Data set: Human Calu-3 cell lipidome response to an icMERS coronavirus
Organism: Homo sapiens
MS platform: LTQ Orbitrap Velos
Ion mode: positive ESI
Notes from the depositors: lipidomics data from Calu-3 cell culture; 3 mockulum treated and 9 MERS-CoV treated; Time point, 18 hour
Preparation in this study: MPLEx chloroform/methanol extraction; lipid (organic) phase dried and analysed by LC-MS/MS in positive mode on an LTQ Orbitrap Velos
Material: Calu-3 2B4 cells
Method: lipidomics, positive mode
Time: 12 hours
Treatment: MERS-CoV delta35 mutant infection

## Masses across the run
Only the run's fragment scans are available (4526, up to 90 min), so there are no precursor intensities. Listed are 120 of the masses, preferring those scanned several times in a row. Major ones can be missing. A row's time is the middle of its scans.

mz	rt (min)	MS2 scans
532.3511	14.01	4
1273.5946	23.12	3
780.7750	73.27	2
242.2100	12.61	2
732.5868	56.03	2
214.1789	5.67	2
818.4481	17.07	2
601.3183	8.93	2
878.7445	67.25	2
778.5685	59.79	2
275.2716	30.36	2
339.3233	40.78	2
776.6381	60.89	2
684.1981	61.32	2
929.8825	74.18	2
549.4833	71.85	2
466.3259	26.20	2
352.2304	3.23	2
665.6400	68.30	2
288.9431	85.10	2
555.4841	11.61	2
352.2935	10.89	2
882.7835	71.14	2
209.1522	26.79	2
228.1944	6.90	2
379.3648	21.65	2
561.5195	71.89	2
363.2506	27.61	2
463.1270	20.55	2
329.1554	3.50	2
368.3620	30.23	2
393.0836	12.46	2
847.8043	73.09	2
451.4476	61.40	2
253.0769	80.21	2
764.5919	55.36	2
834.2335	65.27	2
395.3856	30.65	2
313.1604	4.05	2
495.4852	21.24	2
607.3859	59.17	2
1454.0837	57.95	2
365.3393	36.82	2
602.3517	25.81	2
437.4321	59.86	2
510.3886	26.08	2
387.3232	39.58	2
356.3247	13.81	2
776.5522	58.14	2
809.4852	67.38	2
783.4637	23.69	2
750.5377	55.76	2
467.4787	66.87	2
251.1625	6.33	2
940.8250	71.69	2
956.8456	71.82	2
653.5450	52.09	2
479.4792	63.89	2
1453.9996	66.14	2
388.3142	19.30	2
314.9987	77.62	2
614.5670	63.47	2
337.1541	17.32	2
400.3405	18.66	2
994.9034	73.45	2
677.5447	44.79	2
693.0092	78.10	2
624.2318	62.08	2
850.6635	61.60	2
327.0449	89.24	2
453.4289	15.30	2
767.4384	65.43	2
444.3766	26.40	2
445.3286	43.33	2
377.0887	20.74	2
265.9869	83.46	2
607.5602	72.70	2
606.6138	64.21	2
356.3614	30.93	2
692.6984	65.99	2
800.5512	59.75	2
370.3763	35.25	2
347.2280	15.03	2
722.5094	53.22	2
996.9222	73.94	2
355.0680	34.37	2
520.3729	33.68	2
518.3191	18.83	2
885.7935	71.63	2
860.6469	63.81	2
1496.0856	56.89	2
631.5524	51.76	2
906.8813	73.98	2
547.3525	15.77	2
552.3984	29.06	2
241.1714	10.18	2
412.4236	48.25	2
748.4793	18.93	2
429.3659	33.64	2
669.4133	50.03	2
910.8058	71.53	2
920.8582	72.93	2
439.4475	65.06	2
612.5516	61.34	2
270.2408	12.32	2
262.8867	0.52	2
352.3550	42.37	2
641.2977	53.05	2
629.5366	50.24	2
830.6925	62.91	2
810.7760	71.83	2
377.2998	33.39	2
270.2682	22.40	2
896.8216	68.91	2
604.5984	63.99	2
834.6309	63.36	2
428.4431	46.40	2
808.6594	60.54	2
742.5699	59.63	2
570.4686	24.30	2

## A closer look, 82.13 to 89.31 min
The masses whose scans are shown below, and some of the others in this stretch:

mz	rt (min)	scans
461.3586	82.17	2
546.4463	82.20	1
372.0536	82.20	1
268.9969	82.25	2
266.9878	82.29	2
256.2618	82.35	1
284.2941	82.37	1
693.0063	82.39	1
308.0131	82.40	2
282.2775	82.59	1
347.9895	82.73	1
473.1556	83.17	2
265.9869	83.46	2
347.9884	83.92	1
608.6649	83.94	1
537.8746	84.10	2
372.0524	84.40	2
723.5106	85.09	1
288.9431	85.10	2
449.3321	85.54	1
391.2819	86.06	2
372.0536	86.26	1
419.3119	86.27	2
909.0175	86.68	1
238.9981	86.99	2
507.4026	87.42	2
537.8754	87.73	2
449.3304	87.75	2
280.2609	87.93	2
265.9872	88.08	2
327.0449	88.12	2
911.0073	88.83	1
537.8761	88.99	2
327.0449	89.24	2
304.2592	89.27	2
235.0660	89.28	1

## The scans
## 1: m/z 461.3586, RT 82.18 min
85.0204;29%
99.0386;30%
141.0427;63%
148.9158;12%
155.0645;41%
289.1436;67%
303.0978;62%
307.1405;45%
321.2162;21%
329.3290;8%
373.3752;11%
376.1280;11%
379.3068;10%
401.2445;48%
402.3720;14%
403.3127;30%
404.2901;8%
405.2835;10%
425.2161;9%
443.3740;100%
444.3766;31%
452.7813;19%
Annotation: Tentative composition C29H49O4+. This scan alone may not settle the call. Some main peaks are unassigned, so the spectrum may be mixed.

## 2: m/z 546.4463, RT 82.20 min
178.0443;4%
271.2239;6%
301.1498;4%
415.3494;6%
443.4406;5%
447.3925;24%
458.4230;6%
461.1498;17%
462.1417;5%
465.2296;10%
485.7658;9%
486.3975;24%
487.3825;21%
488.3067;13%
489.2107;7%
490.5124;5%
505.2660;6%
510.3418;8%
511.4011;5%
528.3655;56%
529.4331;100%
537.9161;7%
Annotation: Tentative composition C34H60NO4+. This scan alone may not settle the call.

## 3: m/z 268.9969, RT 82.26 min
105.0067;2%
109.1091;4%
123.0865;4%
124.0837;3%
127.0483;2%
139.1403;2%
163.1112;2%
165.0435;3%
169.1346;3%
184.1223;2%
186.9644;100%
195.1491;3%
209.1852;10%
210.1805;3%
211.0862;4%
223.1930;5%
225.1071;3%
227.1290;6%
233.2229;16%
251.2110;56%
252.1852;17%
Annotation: Reads as salt cluster ion (C6H9O6Na4+). This scan alone may not settle the call. Estimated probability 0.95.

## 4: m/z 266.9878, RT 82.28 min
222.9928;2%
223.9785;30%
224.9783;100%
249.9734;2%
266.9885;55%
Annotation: Likely inorganic or metal-containing ion. Estimated probability 0.80.

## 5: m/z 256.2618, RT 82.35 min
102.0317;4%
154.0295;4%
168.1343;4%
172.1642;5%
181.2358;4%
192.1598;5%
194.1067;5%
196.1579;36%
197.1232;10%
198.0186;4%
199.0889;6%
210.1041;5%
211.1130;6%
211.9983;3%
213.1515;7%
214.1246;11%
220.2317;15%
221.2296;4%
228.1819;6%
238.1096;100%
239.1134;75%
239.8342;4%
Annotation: Tentative composition C16H34NO+. Some main peaks are unassigned, so the spectrum may be mixed.

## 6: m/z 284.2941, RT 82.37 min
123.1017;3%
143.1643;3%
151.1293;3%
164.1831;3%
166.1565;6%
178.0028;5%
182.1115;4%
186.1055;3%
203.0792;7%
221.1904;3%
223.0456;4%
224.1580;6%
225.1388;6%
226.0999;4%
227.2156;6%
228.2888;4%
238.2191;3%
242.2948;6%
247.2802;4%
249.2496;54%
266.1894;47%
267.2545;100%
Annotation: Tentative composition C18H38NO+. This scan alone may not settle the call. Some main peaks are unassigned, so the spectrum may be mixed.

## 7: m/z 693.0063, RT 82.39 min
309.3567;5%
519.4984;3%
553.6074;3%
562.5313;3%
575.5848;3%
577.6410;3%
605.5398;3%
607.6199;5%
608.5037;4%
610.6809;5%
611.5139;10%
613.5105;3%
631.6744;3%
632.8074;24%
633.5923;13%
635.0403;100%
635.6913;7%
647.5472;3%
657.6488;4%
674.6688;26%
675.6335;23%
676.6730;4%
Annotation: Likely inorganic or metal-containing ion. Estimated probability 0.65.

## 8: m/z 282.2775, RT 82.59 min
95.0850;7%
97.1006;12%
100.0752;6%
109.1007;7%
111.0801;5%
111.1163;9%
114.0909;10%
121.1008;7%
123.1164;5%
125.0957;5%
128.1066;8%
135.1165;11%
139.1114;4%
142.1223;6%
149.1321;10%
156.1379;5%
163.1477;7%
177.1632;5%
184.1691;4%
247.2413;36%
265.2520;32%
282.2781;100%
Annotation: Tentatively the lipid FA 18:1 amide (C18H35NO, [M+H]+). Estimated probability 0.61.
Annotated peaks: 282.2781 C18H36NO+ (precursor); 265.2520 C18H33O+ loss of NH3; 247.2413 C18H31+ loss of H2O + NH3; 184.1691 C11H22NO+ loss of C7H14; 156.1379 C9H18NO+; 149.1321 C11H17+; 142.1223 C8H16NO+; 139.1114 C9H15O+; 135.1165 C10H15+; 128.1066 C7H14NO+; 125.0957 C8H13O+; 123.1164 C9H15+; 121.1008 C9H13+; 114.0909 C6H12NO+; 111.1163 C8H15+; 111.0801 C7H11O+; 109.1007 C8H13+; 100.0752 C5H10NO+; 97.1006 C7H13+; 95.0850 C7H11+

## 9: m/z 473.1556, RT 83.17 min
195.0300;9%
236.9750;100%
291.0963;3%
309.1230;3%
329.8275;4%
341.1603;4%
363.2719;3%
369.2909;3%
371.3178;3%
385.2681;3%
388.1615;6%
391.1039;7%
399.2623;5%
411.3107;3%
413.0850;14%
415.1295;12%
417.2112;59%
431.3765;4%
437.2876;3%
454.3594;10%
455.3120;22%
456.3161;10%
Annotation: Tentative composition C23H26ClN4O5+. This scan alone may not settle the call.

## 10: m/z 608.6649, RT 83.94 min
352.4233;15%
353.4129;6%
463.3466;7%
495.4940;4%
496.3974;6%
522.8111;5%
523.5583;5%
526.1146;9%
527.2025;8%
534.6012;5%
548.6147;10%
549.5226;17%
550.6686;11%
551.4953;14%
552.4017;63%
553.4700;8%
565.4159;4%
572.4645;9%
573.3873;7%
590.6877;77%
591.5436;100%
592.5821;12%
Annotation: Tentative composition C41H86NO+. This scan alone may not settle the call.

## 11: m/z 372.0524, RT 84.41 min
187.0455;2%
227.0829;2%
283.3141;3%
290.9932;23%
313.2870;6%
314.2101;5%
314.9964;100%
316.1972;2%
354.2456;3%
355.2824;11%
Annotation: Likely Sipatrigine, CN1CCN(c2ncc(-c3cc(Cl)cc(Cl)c3Cl)c(N)n2)CC1 (C15H16Cl3N5, [M+H]+). Estimated probability 0.80. Likely class: Diazinanes.
Chance of each structure for C15H16Cl3N5 [M+H]+: Sipatrigine, CN1CCN(c2ncc(-c3cc(Cl)cc(Cl)c3Cl)c(N)n2)CC1 0.80; other 0.20
Annotated peaks: 314.9964 C12H10Cl3N4+ loss of C3H7N

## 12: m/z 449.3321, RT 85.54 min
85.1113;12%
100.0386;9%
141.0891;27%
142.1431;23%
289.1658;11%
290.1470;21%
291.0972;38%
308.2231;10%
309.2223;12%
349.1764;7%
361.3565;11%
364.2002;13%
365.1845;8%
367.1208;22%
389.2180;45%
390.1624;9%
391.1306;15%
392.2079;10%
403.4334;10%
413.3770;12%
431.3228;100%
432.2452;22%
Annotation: Losses from the precursor: H2O to 431.3228. Low-mass fragments fit 100.0386 C4H6NO2+.

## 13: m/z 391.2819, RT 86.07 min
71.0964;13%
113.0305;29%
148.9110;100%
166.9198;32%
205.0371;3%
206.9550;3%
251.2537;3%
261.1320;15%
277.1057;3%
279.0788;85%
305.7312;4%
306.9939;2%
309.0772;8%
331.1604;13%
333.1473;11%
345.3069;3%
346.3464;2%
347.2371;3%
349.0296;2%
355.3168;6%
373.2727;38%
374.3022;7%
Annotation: Tentative composition C24H39O4+. Some main peaks are unassigned, so the spectrum may be mixed.

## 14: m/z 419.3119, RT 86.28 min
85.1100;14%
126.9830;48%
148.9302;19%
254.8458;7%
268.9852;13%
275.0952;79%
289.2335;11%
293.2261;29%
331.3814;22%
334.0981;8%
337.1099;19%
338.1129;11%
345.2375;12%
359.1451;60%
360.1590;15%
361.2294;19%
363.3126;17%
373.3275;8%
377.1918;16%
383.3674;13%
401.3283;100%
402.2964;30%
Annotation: The ion is C26H43O4+. This scan alone may not settle the call. Some main peaks are unassigned, so the spectrum may be mixed.

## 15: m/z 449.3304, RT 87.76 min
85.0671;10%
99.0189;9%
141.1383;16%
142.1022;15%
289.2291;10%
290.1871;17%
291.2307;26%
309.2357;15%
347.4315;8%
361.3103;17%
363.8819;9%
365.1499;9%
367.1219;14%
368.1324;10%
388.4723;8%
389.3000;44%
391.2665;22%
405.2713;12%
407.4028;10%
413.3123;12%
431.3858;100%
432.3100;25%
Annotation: Losses from the precursor: 2 H2O to 413.3123. Low-mass fragments fit 141.1383 C8H17N2+, 99.0189 C3H3N2O2+.

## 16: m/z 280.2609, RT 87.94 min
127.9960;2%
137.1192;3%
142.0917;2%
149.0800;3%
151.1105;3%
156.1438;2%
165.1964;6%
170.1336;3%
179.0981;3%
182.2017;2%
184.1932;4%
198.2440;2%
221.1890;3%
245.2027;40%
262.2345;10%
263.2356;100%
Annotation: Tentative composition C18H34NO+. Estimated probability 0.66.
Annotated peaks: 263.2356 C18H31O+ loss of NH3

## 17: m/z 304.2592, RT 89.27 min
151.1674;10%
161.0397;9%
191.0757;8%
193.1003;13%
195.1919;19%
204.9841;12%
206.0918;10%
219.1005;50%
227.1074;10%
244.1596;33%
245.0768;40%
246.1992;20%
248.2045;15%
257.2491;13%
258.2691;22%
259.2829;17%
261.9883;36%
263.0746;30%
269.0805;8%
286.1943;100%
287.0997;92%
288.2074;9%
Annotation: The ion is C18H35NNaO+. Another ion of the same compound would help confirm this. Some main peaks are unassigned, so the spectrum may be mixed.

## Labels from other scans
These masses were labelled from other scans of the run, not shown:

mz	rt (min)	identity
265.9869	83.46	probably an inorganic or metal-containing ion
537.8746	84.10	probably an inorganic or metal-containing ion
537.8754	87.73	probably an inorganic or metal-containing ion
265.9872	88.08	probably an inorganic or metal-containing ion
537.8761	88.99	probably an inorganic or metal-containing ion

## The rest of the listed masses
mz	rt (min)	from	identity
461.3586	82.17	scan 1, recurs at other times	tentatively C29H49O4+ (the spectrum may be mixed) (perhaps background, or a peak's tail)
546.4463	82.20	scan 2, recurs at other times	tentatively C34H60NO4+ (perhaps background, or a peak's tail)
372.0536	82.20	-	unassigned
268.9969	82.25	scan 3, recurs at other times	probably a salt cluster ion (perhaps background, or a peak's tail)
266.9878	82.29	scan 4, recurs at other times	probably an inorganic or metal-containing ion (perhaps background, or a peak's tail)
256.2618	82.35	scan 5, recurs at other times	tentatively C16H34NO+ (the spectrum may be mixed) (perhaps background, or a peak's tail)
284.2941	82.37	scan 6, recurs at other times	tentatively C18H38NO+ (the spectrum may be mixed) (perhaps background, or a peak's tail)
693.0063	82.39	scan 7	probably an inorganic or metal-containing ion
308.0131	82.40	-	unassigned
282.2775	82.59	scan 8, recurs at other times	tentatively FA 18:1 amide, C18H35NO [M+H]+, usually a lab contaminant (perhaps background, or a peak's tail)
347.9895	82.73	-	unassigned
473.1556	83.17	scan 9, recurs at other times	tentatively C23H26ClN4O5+ (perhaps background, or a peak's tail)
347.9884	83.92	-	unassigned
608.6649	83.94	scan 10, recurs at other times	tentatively C41H86NO+ (perhaps background, or a peak's tail)
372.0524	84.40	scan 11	likely Sipatrigine, C15H16Cl3N5 [M+H]+
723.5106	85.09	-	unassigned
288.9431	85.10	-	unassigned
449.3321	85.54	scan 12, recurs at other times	unassigned (perhaps background, or a peak's tail)
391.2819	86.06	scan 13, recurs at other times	tentatively C24H39O4+ (the spectrum may be mixed) (perhaps background, or a peak's tail)
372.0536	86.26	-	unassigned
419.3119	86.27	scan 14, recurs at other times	probably C26H43O4+ (the spectrum may be mixed) (perhaps background, or a peak's tail)
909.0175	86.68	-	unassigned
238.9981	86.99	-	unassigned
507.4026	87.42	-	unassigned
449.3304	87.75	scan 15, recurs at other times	unassigned (perhaps background, or a peak's tail)
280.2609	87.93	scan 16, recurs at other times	tentatively C18H34NO+ (perhaps background, or a peak's tail)
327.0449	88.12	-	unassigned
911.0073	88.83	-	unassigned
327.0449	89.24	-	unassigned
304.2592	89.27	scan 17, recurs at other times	probably C18H35NNaO+ (the spectrum may be mixed) (perhaps background, or a peak's tail)
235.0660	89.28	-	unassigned